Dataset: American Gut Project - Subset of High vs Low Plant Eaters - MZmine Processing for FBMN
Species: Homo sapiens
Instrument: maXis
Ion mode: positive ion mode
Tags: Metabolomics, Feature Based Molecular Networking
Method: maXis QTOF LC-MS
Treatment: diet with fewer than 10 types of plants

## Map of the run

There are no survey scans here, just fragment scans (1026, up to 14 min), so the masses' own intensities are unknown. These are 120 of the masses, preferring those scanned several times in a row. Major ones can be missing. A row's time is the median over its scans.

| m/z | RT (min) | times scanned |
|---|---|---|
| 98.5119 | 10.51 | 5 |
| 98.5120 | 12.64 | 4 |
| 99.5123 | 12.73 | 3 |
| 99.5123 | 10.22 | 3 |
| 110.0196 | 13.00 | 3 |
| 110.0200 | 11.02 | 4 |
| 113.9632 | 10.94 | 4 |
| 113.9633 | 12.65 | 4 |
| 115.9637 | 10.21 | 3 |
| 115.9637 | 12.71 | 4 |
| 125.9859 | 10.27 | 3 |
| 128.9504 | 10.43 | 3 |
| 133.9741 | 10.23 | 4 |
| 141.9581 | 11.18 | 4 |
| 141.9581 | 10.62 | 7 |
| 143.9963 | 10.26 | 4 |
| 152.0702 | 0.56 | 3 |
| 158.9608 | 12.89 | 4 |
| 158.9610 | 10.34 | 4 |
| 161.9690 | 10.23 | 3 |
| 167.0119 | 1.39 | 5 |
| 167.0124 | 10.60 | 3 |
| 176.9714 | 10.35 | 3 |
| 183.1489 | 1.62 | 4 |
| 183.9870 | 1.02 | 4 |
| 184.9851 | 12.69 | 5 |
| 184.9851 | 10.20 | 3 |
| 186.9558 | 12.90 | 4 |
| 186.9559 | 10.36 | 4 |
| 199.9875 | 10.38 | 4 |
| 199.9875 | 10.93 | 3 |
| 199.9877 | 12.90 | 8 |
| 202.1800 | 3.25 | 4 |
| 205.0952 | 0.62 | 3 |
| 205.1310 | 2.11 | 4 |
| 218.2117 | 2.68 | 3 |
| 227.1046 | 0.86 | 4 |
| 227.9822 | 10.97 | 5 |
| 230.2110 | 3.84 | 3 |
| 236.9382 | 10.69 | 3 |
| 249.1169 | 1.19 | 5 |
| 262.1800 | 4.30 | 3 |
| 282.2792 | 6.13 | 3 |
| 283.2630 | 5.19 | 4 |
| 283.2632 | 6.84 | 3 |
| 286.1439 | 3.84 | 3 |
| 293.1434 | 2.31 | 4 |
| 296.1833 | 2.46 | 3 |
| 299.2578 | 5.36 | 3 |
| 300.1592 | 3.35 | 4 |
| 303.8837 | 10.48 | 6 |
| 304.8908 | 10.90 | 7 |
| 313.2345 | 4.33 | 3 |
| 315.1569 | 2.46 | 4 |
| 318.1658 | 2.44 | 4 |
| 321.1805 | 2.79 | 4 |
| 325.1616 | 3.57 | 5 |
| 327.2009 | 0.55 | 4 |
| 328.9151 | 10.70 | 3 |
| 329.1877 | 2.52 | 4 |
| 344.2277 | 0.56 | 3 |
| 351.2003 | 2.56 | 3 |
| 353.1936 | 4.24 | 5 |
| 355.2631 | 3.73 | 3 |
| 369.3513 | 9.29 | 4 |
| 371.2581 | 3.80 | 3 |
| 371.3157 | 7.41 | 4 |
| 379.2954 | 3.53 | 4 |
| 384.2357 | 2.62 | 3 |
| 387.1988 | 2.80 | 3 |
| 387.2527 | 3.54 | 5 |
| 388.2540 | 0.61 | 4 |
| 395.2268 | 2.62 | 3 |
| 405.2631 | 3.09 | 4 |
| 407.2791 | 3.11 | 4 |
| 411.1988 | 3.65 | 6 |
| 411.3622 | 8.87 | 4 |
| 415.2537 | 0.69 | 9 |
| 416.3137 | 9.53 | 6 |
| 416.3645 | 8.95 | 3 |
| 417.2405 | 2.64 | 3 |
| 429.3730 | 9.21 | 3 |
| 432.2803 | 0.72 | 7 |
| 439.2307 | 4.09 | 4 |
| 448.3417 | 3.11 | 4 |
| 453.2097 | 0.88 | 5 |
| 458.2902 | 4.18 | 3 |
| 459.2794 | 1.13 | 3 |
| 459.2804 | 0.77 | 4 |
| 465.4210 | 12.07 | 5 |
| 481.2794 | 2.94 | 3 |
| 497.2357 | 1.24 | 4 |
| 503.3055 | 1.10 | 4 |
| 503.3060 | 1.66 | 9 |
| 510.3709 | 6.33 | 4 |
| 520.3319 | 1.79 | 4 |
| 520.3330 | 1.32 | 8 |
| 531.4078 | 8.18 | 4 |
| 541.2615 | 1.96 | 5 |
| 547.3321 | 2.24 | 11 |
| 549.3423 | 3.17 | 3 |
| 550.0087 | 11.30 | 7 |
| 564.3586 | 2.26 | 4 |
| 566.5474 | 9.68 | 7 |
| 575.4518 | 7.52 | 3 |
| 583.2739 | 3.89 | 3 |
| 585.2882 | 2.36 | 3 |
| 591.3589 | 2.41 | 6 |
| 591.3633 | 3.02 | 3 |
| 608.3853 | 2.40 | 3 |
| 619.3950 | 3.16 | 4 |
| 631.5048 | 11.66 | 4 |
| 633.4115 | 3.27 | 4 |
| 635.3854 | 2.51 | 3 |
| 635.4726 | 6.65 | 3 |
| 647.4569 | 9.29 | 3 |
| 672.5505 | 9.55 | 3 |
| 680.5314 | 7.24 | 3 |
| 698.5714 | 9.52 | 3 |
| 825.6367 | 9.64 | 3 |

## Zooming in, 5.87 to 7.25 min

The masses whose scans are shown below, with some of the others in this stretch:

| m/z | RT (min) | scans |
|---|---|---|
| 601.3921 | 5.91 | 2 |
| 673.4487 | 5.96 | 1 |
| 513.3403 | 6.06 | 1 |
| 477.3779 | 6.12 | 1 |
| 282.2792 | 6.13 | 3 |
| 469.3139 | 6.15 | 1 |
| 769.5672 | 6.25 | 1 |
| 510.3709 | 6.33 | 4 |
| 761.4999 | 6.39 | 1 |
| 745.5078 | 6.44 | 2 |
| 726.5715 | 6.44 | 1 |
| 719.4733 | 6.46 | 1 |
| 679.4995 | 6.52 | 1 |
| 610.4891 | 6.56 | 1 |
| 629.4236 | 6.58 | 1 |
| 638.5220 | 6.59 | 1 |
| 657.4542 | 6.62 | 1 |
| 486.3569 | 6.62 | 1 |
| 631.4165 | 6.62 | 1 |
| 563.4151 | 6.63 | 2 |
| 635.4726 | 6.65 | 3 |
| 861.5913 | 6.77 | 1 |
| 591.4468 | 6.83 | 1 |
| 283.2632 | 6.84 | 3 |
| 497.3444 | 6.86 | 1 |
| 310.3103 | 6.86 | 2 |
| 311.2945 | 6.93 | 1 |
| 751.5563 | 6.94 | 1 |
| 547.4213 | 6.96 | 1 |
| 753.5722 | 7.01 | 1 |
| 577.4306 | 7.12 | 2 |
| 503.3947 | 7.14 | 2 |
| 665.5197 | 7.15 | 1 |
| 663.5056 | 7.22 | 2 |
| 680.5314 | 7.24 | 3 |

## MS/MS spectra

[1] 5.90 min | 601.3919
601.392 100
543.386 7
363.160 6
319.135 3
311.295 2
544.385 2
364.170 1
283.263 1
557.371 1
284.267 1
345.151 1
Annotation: Assigned product ions: 363.160 C14H28NaO9+, 345.151 C14H26NaO8+, 319.135 C12H24NaO8+, 283.263 C18H35O2+. [M+Na]+ of C30H58O10; probably CCCCCCCCCCCCCCCC(=O)OCCOCCOCCOCCOCCOCCOCC(=O)O or a near isomer.

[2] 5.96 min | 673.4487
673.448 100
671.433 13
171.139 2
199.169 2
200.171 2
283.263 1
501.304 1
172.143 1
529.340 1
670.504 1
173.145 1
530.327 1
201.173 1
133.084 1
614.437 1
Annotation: Best ion formula, uncertain: C34H66NaO11+. Another ion of the same compound would help confirm this.

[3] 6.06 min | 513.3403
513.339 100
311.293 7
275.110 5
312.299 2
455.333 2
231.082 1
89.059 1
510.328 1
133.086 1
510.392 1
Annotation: Assigned ions: 455.333 C24H48NaO6+, 311.293 C20H39O2+, 275.110 C10H20NaO7+, 89.059 C4H9O2+. [M+Na]+ of C26H50O8; a weak lead is CCCCCCCCCCCCCCCC(=O)OCCOCCOCCOCCOCC(=O)O or something close to it.

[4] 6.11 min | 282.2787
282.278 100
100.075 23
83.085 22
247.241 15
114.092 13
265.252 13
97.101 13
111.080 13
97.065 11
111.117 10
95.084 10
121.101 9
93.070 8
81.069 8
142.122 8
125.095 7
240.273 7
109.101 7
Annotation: Losses from the precursor: NH3 to 265.252, H2O + NH3 to 247.241. Fragment formulas: 247.241 C18H31+, 100.075 C5H10NO+, 83.085 C6H11+. A weak lead: FA 18:1 amide, C18H35NO, [M+H]+.

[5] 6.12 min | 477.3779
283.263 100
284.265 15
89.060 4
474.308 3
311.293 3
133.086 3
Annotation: [M+H]+ of C26H52O7; a weak lead is CCCCCCCCCCCCCCCC(=O)OCCOCCOCCOCCOCCO or something close to it. Likely class: Fatty Acyls.

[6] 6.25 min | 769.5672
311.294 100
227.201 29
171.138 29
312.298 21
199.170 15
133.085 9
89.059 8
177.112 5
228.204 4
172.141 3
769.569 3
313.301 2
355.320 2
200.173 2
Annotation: Assigned ions: 311.294 C20H39O2+, 227.201 C14H27O2+, 199.170 C12H23O2+, 171.138 C10H19O2+. Best ion formula, uncertain: C40H81O13+.

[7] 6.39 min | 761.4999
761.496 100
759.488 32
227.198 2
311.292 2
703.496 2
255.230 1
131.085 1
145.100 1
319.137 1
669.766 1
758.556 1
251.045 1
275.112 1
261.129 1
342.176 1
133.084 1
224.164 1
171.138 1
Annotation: Best ion formula, uncertain: C38H74NaO13+. Another ion of the same compound would help confirm this.

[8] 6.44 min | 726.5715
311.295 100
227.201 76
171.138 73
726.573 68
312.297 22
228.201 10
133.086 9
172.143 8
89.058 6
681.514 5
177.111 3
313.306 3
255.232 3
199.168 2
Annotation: Fragments: 227.201 C14H27O2+, 171.138 C10H19O2+. C38H80NO11+; most likely C38H76O11 as [M+NH4]+. No structure assigned. Likely class: Fatty Acyls.
Structure candidates for C38H76O11 [M+NH4]+, most likely first:
  CCCCCCCCCCCCCCCCCC(=O)OCCOCCOCCOCCOCCOCCOCCOCCOCCOCC, p=0.49
  CCCCCCCCCCCCOCCOCCOCCOCCOCCOCCOCCOCCOCCOC(=O)CCCCCCC, p=0.10
  CCCCCCCCC=CCCCCCCCCOCCOCCOCCOCCOCCOCCOCCOCCOCCOCCO, p=0.09
  CCCCCCCCCCCC(=O)OCCOCCOCCOCCOCCOCCOCCOCCOCCOCCCCCCCC, p=0.03
  not listed, p=0.29

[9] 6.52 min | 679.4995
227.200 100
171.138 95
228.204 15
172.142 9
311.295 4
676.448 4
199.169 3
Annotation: Fragments: 227.200 C14H27O2+, 171.138 C10H19O2+. [M+H]+ of C36H70O11; probably CCCCCCCCCCCC(=O)OCCOCCOCCOCCOCCOCCOCCOCCOC(=O)CCCCCCC or a near isomer.

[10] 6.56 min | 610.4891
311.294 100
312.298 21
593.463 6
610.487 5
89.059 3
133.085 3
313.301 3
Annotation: Peaks explained: 593.463 C32H65O9+, 311.294 C20H39O2+. [M+NH4]+ of C32H64O9; a weak lead is CCCCCCCCCCCCCCCCCC(=O)OCCOCCOCCOCCOCCOCCOCCO or something close to it. Likely class: Fatty Acyls.

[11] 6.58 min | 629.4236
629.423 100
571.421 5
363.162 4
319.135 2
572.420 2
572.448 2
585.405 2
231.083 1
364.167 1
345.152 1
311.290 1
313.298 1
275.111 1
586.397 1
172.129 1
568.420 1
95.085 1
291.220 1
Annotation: Peaks explained: 571.421 C32H59O8+, 363.162 C14H28NaO9+, 319.135 C12H24NaO8+. Best ion formula, uncertain: C32H62NaO10+.

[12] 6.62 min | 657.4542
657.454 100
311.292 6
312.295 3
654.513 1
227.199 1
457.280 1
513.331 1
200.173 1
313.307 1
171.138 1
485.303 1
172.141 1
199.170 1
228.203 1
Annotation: Best ion formula, uncertain: C34H66NaO10+. Another ion of the same compound would help confirm this.

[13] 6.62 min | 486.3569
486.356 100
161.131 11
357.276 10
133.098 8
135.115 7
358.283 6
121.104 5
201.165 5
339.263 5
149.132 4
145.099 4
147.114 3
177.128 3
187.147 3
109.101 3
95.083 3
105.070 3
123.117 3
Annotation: Fragment formulas: 187.147 C14H19+, 161.131 C12H17+, 149.132 C11H17+, 123.117 C9H15+, 109.101 C8H13+, 105.070 C8H9+. Best ion formula, uncertain: C30H48NO4+.

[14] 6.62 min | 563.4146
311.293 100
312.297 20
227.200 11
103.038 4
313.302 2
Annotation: Peaks explained: 311.293 C20H39O2+, 227.200 C14H27O2+, 103.038 C4H7O3+. [M+H]+ of C30H58O9; probably CCCCCCCCCCCCCCCCCC(=O)OCCOCCOCCOCCOCCOCC(=O)O or a near isomer. Likely class: Carboxylic acids and derivatives.

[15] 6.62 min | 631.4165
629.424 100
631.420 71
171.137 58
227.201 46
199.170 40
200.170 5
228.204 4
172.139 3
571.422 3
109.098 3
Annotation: Elutes with scan 10, and the two masses fit one molecule, C32H64O9, as [M+NH4]+ there and [M+K]+ here. That would make the ion C32H64KO9+.

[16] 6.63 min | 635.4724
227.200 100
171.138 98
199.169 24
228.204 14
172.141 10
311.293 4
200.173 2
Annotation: Assigned ions: 227.200 C14H27O2+, 199.169 C12H23O2+, 171.138 C10H19O2+. [M+H]+ of C34H66O10; a weak lead is CCCCCCCCCCCC(=O)OCCOCCOCCOCCOCCOCCOCCOC(=O)CCCCCCC or something close to it.

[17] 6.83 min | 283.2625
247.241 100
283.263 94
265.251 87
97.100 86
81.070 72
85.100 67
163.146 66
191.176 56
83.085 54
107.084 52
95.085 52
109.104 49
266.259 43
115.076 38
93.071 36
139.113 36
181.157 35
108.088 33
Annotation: Losses from the precursor: H2O to 265.251, 2 H2O to 247.241. Assigned ions: 265.251 C18H33O+, 247.241 C18H31+. Ion formula C18H35O2+; adduct and structure open.

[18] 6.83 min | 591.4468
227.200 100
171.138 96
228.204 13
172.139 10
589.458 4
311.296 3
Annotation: Assigned product ions: 227.200 C14H27O2+, 171.138 C10H19O2+. [M+H]+ of C32H62O9; probably CCCCCCCCCCCC(=O)OCCOCCOCCOCCOCCOCCOC(=O)CCCCCCC or a near isomer.

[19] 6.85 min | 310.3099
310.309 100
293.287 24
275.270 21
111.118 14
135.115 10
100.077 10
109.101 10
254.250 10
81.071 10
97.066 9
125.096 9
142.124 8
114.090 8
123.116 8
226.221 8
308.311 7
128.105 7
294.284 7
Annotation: Peaks explained: 125.096 C8H13O+, 123.116 C9H15+, 109.101 C8H13+. Ion formula C20H40NO+; adduct and structure open.

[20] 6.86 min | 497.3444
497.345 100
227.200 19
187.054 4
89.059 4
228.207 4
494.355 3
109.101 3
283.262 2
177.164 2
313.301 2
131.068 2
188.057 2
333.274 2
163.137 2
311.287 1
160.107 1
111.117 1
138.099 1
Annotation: By mass alone: 109.101 C8H13+. No confident formula. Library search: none.

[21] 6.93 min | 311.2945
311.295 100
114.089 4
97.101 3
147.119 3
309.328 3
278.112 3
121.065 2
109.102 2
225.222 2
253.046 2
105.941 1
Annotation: Best ion formula, uncertain: C20H39O2+.

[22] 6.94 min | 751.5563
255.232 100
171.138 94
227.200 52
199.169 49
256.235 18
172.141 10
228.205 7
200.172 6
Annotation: Assigned ions: 255.232 C16H31O2+, 227.200 C14H27O2+, 199.169 C12H23O2+, 171.138 C10H19O2+. Best ion formula, uncertain: C40H79O12+.
Structure candidates for C40H78O12 [M+H]+, most likely first:
  CCCCCCCCCCCCCC(=O)OCCOCCOCCOCCOCCOCCOCCOCCOCCOC(=O)CCCCCCC (in silico), p=0.23
  not listed, p=0.77

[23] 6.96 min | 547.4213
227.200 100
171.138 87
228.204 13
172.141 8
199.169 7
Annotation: Fragments: 227.200 C14H27O2+, 199.169 C12H23O2+, 171.138 C10H19O2+. [M+H]+ of C30H58O8; a weak lead is CCCCCCCCCCCC(=O)OCCOCCOCCOCCOCCOC(=O)CCCCCCC or something close to it. Likely class: Glycerolipids.

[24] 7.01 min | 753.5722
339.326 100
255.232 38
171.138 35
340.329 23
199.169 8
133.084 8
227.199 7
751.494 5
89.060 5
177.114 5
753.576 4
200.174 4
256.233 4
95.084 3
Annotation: Best ion formula, uncertain: C40H81O12+. Another ion of the same compound would help confirm this.

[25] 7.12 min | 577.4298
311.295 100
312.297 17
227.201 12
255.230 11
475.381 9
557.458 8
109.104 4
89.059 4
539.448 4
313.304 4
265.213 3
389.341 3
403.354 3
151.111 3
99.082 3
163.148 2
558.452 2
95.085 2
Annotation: C31H61O9+; most likely C31H60O9 as [M+H]+. No structure assigned.

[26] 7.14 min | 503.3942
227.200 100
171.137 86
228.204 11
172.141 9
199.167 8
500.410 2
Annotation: Fragments: 227.200 C14H27O2+, 171.137 C10H19O2+. [M+H]+ of C28H54O7; a weak lead is CCCCCCCCCCCC(=O)OCCOCCOCCOCCOC(=O)CCCCCCC or something close to it.

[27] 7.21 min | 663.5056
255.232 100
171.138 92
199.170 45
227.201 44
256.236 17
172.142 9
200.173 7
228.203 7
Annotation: Best ion formula, uncertain: C36H71O10+. Another ion of the same compound would help confirm this.

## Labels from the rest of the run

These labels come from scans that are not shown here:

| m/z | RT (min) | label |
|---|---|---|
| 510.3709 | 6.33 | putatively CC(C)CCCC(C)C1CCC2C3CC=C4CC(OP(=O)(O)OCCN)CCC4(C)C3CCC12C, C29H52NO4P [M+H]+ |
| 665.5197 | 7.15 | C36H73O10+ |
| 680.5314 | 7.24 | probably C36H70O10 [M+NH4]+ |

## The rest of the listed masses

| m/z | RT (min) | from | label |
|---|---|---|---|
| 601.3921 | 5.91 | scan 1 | likely CCCCCCCCCCCCCCCC(=O)OCCOCCOCCOCCOCCOCCOCC(=O)O or an isomer, C30H58O10 [M+Na]+, usually a lab contaminant |
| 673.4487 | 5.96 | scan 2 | tentatively C34H66NaO11+ |
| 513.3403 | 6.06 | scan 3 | tentatively CCCCCCCCCCCCCCCC(=O)OCCOCCOCCOCCOCC(=O)O or an isomer, C26H50O8 [M+Na]+, usually a lab contaminant |
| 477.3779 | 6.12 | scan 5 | tentatively CCCCCCCCCCCCCCCC(=O)OCCOCCOCCOCCOCCO or an isomer, C26H52O7 [M+H]+, usually a lab contaminant |
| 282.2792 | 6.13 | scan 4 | tentatively FA 18:1 amide, C18H35NO [M+H]+, usually a lab contaminant |
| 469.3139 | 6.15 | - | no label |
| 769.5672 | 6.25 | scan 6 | tentatively C40H81O13+ |
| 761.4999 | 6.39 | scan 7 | tentatively C38H74NaO13+ |
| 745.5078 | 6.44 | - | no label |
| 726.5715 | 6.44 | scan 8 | probably C38H76O11 [M+NH4]+ |
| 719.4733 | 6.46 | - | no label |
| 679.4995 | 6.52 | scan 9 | likely CCCCCCCCCCCC(=O)OCCOCCOCCOCCOCCOCCOCCOCCOC(=O)CCCCCCC or an isomer, C36H70O11 [M+H]+, usually a lab contaminant |
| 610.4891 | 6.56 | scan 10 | tentatively CCCCCCCCCCCCCCCCCC(=O)OCCOCCOCCOCCOCCOCCOCCO or an isomer, C32H64O9 [M+NH4]+, usually a lab contaminant |
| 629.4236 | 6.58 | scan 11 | tentatively C32H62NaO10+ |
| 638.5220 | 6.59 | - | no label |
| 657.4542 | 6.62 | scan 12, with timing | probably [M+Na]+ of the molecule that gives 635.4726 (C34H66O10), usually a lab contaminant |
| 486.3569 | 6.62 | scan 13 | tentatively C30H48NO4+ |
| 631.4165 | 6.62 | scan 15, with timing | probably [M+K]+ of the molecule that gives 610.4891 (tentatively CCCCCCCCCCCCCCCCCC(=O)OCCOCCOCCOCCOCCOCCOCCO or an isomer), usually a lab contaminant |
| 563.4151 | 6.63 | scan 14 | likely CCCCCCCCCCCCCCCCCC(=O)OCCOCCOCCOCCOCCOCC(=O)O or an isomer, C30H58O9 [M+H]+, usually a lab contaminant |
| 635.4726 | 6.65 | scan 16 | tentatively CCCCCCCCCCCC(=O)OCCOCCOCCOCCOCCOCCOCCOC(=O)CCCCCCC or an isomer, C34H66O10 [M+H]+, usually a lab contaminant |
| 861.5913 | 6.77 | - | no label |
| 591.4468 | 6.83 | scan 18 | likely CCCCCCCCCCCC(=O)OCCOCCOCCOCCOCCOCCOC(=O)CCCCCCC or an isomer, C32H62O9 [M+H]+, usually a lab contaminant |
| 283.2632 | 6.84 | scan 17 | probably C18H35O2+ |
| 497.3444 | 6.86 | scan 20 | no label |
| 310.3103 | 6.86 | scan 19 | probably C20H40NO+ |
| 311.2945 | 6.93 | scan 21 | tentatively C20H39O2+ |
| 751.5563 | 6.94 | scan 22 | tentatively C40H79O12+ |
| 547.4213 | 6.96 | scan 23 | tentatively CCCCCCCCCCCC(=O)OCCOCCOCCOCCOCCOC(=O)CCCCCCC or an isomer, C30H58O8 [M+H]+, usually a lab contaminant |
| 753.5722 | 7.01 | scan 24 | tentatively C40H81O12+ |
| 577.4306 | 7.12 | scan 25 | probably C31H60O9 [M+H]+ |
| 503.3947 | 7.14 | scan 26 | tentatively CCCCCCCCCCCC(=O)OCCOCCOCCOCCOC(=O)CCCCCCC or an isomer, C28H54O7 [M+H]+, usually a lab contaminant |
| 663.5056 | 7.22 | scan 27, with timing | probably [M+H]+ of the molecule that gives 680.5314 (C36H70O10) |

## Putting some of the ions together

- At 6.56 min, 2 masses probably come from one molecule, tentatively CCCCCCCCCCCCCCCCCC(=O)OCCOCCOCCOCCOCCOCCOCCO or an isomer (C32H64O9), usually a lab contaminant: 610.4891 [M+NH4]+ and 631.4165 [M+K]+.
- At 6.65 min, 2 masses probably come from one molecule, tentatively CCCCCCCCCCCC(=O)OCCOCCOCCOCCOCCOCCOCCOC(=O)CCCCCCC or an isomer (C34H66O10), usually a lab contaminant: 635.4726 [M+H]+ and 657.4542 [M+Na]+.
- At 7.24 min, 2 masses probably come from one molecule, C36H70O10: 680.5314 [M+NH4]+ and 663.5056 [M+H]+.